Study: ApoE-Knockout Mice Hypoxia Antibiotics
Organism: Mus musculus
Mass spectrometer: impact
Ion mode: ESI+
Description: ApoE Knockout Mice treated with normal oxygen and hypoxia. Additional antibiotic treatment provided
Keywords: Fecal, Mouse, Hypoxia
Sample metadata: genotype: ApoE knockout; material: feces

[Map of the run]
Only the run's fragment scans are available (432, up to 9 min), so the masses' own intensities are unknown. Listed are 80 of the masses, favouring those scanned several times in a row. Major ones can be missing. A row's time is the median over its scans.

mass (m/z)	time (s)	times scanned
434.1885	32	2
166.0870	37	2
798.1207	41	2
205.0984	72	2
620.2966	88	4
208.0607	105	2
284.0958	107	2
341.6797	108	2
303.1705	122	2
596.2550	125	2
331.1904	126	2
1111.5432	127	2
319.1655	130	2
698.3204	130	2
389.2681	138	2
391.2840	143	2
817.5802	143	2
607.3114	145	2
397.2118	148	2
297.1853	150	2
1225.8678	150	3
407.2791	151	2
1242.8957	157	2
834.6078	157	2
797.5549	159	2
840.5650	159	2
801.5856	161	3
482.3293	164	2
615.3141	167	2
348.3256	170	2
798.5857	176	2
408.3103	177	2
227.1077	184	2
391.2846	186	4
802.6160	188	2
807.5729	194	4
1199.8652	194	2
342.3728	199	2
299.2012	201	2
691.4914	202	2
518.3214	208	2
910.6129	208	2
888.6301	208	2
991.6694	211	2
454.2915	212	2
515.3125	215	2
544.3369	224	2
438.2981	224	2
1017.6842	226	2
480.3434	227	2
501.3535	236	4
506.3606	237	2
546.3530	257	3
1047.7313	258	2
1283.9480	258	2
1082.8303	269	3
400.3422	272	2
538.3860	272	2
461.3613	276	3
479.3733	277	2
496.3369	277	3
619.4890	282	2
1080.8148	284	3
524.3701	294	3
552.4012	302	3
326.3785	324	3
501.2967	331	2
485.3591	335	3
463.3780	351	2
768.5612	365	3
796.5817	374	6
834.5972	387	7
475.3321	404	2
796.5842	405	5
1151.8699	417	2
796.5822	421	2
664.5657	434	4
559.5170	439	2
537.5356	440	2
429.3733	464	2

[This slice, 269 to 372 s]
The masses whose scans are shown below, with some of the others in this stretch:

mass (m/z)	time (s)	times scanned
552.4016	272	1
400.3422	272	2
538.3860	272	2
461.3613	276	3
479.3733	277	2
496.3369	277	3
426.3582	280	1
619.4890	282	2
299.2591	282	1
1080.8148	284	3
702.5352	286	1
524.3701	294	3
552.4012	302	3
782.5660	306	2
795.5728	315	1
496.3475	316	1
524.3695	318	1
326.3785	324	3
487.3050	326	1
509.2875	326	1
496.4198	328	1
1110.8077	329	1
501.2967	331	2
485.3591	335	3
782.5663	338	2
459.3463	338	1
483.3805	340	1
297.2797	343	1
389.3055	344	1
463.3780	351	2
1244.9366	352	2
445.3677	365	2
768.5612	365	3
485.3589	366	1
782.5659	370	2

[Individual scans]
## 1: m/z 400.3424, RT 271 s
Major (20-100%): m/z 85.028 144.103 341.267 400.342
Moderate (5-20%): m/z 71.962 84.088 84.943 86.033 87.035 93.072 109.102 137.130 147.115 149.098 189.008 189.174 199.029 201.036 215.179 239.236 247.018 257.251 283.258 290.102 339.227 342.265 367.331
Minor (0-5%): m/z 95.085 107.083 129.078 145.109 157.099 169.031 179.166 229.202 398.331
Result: Lipid: CAR 16:0 (C23H45NO4, [M+H]+).
Fragment ions: 85.028 C4H5O2+ | 95.085 C7H11+ | 109.102 C8H13+ | 144.103 C7H14NO2+ | 149.098 C10H13O+ | 215.179 C16H23+ | 239.236 C16H31O+ (C7H15NO3 lost) | 257.251 C16H33O2+ (C7H13NO2 lost) | 341.267 C20H37O4+ (C3H9N lost) | 342.265 C19H36NO4+ (C4H10 lost) | 400.342 C23H46NO4+ precursor

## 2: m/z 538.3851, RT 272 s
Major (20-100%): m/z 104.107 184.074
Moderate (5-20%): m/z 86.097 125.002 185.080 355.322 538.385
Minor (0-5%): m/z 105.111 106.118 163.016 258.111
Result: lysophosphatidylcholine; LPC 19:0; C27H56NO7P; [M+H]+. The spectrum gives chain length, not branching or attachment site.
Fragment ions: 86.097 C5H12N+ | 104.107 C5H14NO+ | 125.002 C2H6O4P+ | 184.074 C5H15NO4P+ | 355.322 C22H43O3+ (C5H14NO4P lost) | 538.385 C27H57NO7P+ precursor

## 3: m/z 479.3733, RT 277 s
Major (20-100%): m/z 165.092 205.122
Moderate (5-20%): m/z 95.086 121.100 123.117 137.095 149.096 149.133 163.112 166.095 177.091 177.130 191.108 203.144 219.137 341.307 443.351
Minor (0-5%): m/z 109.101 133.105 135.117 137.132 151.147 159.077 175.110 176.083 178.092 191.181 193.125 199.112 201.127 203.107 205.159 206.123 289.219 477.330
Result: Likely formula C29H50O5 ([M+H]+, ion C29H51O5+). Confidence 0.94. Likely class: Prenol lipids.
Fragment ions: 95.086 C7H11+ | 121.100 C9H13+ | 123.117 C9H15+ | 137.132 C10H17+ | 149.096 C10H13O+ | 149.133 C11H17+ | 163.112 C11H15O+ | 165.092 C10H13O2+ | 177.091 C11H13O2+ | 177.130 C12H17O+ | 191.108 C12H15O2+ | 201.127 C14H17O+ | 203.144 C14H19O+ | 205.122 C13H17O2+ | 219.137 C14H19O2+ | 341.307 C21H41O3+ (C8H10O2 lost) | 443.351 C29H47O3+ (2 H2O lost)
Ranked candidates for C29H50O5 [M+H]+: Cc1c(C)c2c(c(C)c1O)CCC(C)(CCCC(C)CCCC(C)(O)CCC(O)C(C)(C)O)O2 0.45 | Cc1c(C)c2c(c(C)c1O)CCC(C)(CCCC(CO)CCCC(CO)CCCC(C)CO)O2 0.09 | CCC(O)C(O)CCC(C)(O)CCCC(C)CCCC1(C)CCc2c(C)c(O)c(C)c(C)c2O1 0.07 | none of these 0.39

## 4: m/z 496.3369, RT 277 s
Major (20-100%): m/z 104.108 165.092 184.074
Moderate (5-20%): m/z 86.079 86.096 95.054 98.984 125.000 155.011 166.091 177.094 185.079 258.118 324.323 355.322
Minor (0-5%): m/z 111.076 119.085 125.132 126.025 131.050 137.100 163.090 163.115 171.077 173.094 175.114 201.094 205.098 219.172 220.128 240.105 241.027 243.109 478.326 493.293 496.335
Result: Ion formula C24H51NO7P+; adduct and structure open. Confidence 1.00. Likely class: Glycerophospholipids.
Fragment ions: 86.096 C5H12N+ | 98.984 H4O4P+ | 104.108 C5H14NO+ | 119.085 C9H11+ | 125.000 C2H6O4P+ | 125.132 C9H17+ | 131.050 C9H7O+ | 155.011 C3H8O5P+ | 165.092 C10H13O2+ | 171.077 C5H16O4P+ | 184.074 C5H15NO4P+ | 205.098 C9H18O3P+ | 355.322 C22H43O3+ (C2H8NO4P lost) | 478.326 C24H49NO6P+ (H2O lost)

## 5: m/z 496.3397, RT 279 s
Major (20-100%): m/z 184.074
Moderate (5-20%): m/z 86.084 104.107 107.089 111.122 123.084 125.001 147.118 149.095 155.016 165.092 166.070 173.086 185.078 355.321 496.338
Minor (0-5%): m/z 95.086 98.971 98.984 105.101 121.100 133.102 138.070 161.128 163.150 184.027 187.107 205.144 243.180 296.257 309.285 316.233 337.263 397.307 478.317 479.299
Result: Ion formula C24H51NO7P+; adduct and structure open. Confidence 0.99. Likely class: Glycerophospholipids.
Fragment ions: 95.086 C7H11+ | 98.984 H4O4P+ | 104.107 C5H14NO+ | 125.001 C2H6O4P+ | 133.102 C10H13+ | 147.118 C11H15+ | 149.095 C10H13O+ | 165.092 C10H13O2+ | 184.074 C5H15NO4P+ | 205.144 C10H21O4+ | 296.257 C18H34NO2+ | 355.321 C22H43O3+ (C2H8NO4P lost) | 397.307 C20H46O5P+ (C4H5NO2 lost) | 496.338 C24H51NO7P+ precursor

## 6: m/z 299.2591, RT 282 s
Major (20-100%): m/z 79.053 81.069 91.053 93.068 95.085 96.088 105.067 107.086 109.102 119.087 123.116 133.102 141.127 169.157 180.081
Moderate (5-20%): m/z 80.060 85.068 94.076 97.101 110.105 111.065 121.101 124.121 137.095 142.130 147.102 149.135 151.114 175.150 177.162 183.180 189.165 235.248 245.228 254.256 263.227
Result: [M+H]+ of C18H34O3; best candidate, uncertain: 10-Oxooctadecanoic acid, CCCCCCCCC(=O)CCCCCCCCC(=O)O. Confidence 0.60. Likely class: Fatty Acyls.
Fragment ions: 79.053 C6H7+ | 81.069 C6H9+ | 91.053 C7H7+ | 95.085 C7H11+ | 97.101 C7H13+ | 107.086 C8H11+ | 109.102 C8H13+ (C10H22O3 lost) | 119.087 C9H11+ | 121.101 C9H13+ | 123.116 C9H15+ (C9H20O3 lost) | 133.102 C10H13+ | 137.095 C9H13O+ | 141.127 C9H17O+ (C9H18O2 lost) | 147.102 C7H15O3+ (C11H20 lost) | 245.228 C18H29+ (3 H2O lost)
Ranked candidates for C18H34O3 [M+H]+: 10-Oxooctadecanoic acid, CCCCCCCCC(=O)CCCCCCCCC(=O)O 0.60 | none of these 0.40

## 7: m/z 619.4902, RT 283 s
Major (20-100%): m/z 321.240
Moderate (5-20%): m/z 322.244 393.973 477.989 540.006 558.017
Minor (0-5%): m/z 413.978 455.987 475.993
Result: Appears at about the same time as scan 6, and the two masses fit one molecule, C18H34O3, as [M+H]+ there and [2M+Na]+ here. That would make the ion C36H68NaO6+.

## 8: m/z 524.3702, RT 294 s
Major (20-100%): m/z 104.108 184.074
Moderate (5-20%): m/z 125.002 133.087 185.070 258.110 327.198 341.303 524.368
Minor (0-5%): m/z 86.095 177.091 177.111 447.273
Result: [M+H]+ of LPC 18:0, C26H54NO7P (rule-based lipid annotation).
Fragment ions: 104.108 C5H14NO+ | 125.002 C2H6O4P+ | 184.074 C5H15NO4P+ | 258.110 C8H21NO6P+ | 341.303 C21H41O3+ (C5H14NO4P lost)

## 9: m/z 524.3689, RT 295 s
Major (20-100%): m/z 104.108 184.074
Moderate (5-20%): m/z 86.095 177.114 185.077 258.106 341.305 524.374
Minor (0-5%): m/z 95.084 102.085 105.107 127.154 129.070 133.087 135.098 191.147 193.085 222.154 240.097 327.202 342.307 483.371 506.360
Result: LPC 18:0, C26H54NO7P, [M+H]+; lysophosphatidylcholine by its class-specific fragments.
Fragment ions: 104.108 C5H14NO+ | 184.074 C5H15NO4P+ | 341.305 C21H41O3+ (C5H14NO4P lost) | 524.374 C26H55NO7P+ precursor

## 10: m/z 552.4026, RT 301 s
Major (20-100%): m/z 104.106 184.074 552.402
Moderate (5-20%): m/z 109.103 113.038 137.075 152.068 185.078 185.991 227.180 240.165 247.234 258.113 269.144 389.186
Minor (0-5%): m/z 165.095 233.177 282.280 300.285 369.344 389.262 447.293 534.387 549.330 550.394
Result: LPC 20:0, C28H58NO7P, [M+H]+; lysophosphatidylcholine by its class-specific fragments.
Fragment ions: 104.106 C5H14NO+ | 184.074 C5H15NO4P+ | 227.180 C17H23+ | 233.177 C12H25O4+ | 282.280 C18H36NO+ | 552.402 C28H59NO7P+ precursor

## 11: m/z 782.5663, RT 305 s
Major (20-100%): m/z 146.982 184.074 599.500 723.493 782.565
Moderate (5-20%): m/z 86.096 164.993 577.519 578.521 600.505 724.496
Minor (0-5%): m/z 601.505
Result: Ion formula C42H82NNaO8P+; adduct and structure open. Confidence 1.00. Likely class: Glycerophospholipids.
Fragment ions: 86.096 C5H12N+ | 146.982 C2H5NaO4P+ | 164.993 C2H7NaO5P+ | 723.493 C39H73NaO8P+ (C3H9N lost) | 782.565 C42H82NNaO8P+ precursor

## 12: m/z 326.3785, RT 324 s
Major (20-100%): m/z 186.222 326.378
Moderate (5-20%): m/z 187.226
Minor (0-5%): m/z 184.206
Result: [M]+ of C22H48N: Didecyl-dimethylammonium, CCCCCCCCCC[N+](C)(C)CCCCCCCCCC, or an isomer much like it. Confidence 0.95. Likely class: Organonitrogen compounds.
Fragment ions: 184.206 C12H26N+ (C10H22 lost) | 186.222 C12H28N+ (C10H20 lost) | 326.378 C22H48N+ precursor
Ranked candidates for C22H48N [M]+: Didecyl-dimethylammonium, CCCCCCCCCC[N+](C)(C)CCCCCCCCCC 0.48 | none of these 0.52

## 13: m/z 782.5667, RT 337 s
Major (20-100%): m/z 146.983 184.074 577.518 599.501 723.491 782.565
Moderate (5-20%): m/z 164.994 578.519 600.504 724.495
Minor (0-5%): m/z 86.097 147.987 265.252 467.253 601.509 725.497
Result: Lipid PC 34:1 (C42H82NO8P, [M+Na]+); chains and positions are not fixed. Confidence 0.94.
Fragment ions: 86.097 C5H12N+ | 467.253 C23H41NaO6P+ | 723.491 C39H73NaO8P+ (C3H9N lost) | 782.565 C42H82NNaO8P+ precursor

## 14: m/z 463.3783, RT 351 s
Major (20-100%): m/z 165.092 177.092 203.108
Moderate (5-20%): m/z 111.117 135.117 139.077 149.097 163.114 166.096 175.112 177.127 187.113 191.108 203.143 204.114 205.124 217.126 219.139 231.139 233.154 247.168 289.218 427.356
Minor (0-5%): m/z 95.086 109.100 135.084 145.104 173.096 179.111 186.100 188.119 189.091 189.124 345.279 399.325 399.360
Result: Likely formula C29H50O4 ([M+H]+, ion C29H51O4+). Confidence 0.96. Likely class: Prenol lipids.
Fragment ions: 95.086 C7H11+ | 109.100 C8H13+ | 111.117 C8H15+ | 135.117 C10H15+ | 139.077 C8H11O2+ | 149.097 C10H13O+ | 163.114 C11H15O+ | 165.092 C10H13O2+ | 173.096 C12H13O+ | 175.112 C12H15O+ | 177.092 C11H13O2+ | 177.127 C12H17O+ | 187.113 C13H15O+ | 191.108 C12H15O2+ | 203.108 C13H15O2+ | 203.143 C14H19O+ | 205.124 C13H17O2+ | 219.139 C14H19O2+ | 231.139 C15H19O2+ | 233.154 C15H21O2+ | 247.168 C16H23O2+ | 289.218 C19H29O2+ (C10H22O2 lost) | 345.279 C23H37O2+ (C6H14O2 lost) | 399.325 C27H43O2+ | 427.356 C29H47O2+ (2 H2O lost)
Ranked candidates for C29H50O4 [M+H]+: Cc1c(C)c2c(c(C)c1O)CCC(C)(CCCC(C)CCCC(C)(O)CCCC(C)(C)O)O2 0.22 | Cc1c(C)c2c(c(C)c1O)CCC(C)(CCCC(C)CC(O)CC(C)CCCC(C)(C)O)O2 0.05 | CC1=C(C)C(=O)C(CCC(C)(O)CCCC(C)CCCC(C)CCCC(C)CO)=C(C)C1=O 0.04 | none of these 0.69

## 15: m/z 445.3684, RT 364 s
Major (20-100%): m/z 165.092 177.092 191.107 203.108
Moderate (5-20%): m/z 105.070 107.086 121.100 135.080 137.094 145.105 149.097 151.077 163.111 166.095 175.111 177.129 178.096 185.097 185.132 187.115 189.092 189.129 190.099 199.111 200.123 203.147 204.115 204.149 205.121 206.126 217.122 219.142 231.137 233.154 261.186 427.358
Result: Ion formula C29H49O3+; adduct and structure open. Confidence 1.00. Likely class: Prenol lipids.
Fragment ions: 105.070 C8H9+ | 107.086 C8H11+ | 121.100 C9H13+ | 135.080 C9H11O+ | 149.097 C10H13O+ | 151.077 C9H11O2+ | 163.111 C11H15O+ | 165.092 C10H13O2+ | 175.111 C12H15O+ | 177.092 C11H13O2+ | 177.129 C12H17O+ | 185.097 C13H13O+ | 185.132 C14H17+ | 189.092 C12H13O2+ | 189.129 C13H17O+ | 191.107 C12H15O2+ | 199.111 C14H15O+ | 203.108 C13H15O2+ | 217.122 C14H17O2+ | 231.137 C15H19O2+ | 233.154 C15H21O2+ | 261.186 C17H25O2+ (C12H24O lost) | 427.358 C29H47O2+ (H2O lost)
Ranked candidates for C29H48O3 [M+H]+: Cc1c(C)c2c(c(C)c1O)CC(=O)C(C)(CCCC(C)CCCC(C)CCCC(C)C)O2 0.07 | Cc1c(C)c2c(c(C)c1O)CCC(C)(CCCC(C)CCCC(C)CCCC(C)C=O)O2 (in silico) 0.05 | none of these 0.88

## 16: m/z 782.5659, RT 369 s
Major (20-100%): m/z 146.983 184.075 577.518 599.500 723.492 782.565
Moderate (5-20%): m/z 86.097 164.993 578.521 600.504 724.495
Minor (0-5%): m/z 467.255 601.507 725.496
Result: Ion formula C42H82NNaO8P+; adduct and structure open. Confidence 1.00. Likely class: Glycerophospholipids.
Fragment ions: 86.097 C5H12N+ | 146.983 C2H5NaO4P+ | 164.993 C2H7NaO5P+ | 723.492 C39H73NaO8P+ (C3H9N lost) | 782.565 C42H82NNaO8P+ precursor

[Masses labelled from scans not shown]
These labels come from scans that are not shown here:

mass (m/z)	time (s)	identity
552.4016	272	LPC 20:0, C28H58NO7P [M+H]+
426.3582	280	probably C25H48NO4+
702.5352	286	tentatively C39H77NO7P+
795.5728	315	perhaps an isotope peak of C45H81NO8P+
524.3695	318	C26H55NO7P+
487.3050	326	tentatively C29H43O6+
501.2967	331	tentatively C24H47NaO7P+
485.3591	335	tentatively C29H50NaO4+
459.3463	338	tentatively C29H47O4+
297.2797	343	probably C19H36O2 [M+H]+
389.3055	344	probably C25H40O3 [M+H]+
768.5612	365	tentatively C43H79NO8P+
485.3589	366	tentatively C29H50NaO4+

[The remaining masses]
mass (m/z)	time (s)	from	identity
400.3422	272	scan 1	CAR 16:0, C23H45NO4 [M+H]+
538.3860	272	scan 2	LPC 19:0, C27H56NO7P [M+H]+
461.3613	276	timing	probably [M+H-H2O]+ of the molecule that gives 479.3733 (C29H50O5)
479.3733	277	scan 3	probably C29H50O5 [M+H]+
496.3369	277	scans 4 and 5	C24H51NO7P+
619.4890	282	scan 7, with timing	probably [2M+Na]+ of the molecule that gives 299.2591 (tentatively 10-Oxooctadecanoic acid)
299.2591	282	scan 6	tentatively 10-Oxooctadecanoic acid, C18H34O3 [M+H]+
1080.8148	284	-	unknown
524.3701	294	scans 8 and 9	LPC 18:0, C26H54NO7P [M+H]+
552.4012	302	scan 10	LPC 20:0, C28H58NO7P [M+H]+
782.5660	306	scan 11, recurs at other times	C42H82NNaO8P+ (perhaps background, or a peak's tail)
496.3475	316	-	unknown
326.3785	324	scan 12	Didecyl-dimethylammonium or an isomer, C22H48N [M]+, usually a lab contaminant
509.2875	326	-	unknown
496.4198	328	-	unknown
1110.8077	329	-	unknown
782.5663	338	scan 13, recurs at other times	PC 34:1, C42H82NO8P [M+Na]+ (perhaps background, or a peak's tail)
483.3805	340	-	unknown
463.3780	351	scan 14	probably C29H50O4 [M+H]+
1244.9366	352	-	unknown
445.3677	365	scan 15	C29H49O3+
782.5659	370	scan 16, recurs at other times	C42H82NNaO8P+ (perhaps background, or a peak's tail)

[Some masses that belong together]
- At 277 s, 2 masses probably come from one molecule, C29H50O5: 479.3733 [M+H]+ and 461.3613 [M+H-H2O]+.
- At 282 s, 2 masses probably come from one molecule, tentatively 10-Oxooctadecanoic acid (C18H34O3): 299.2591 [M+H]+ and 619.4890 [2M+Na]+.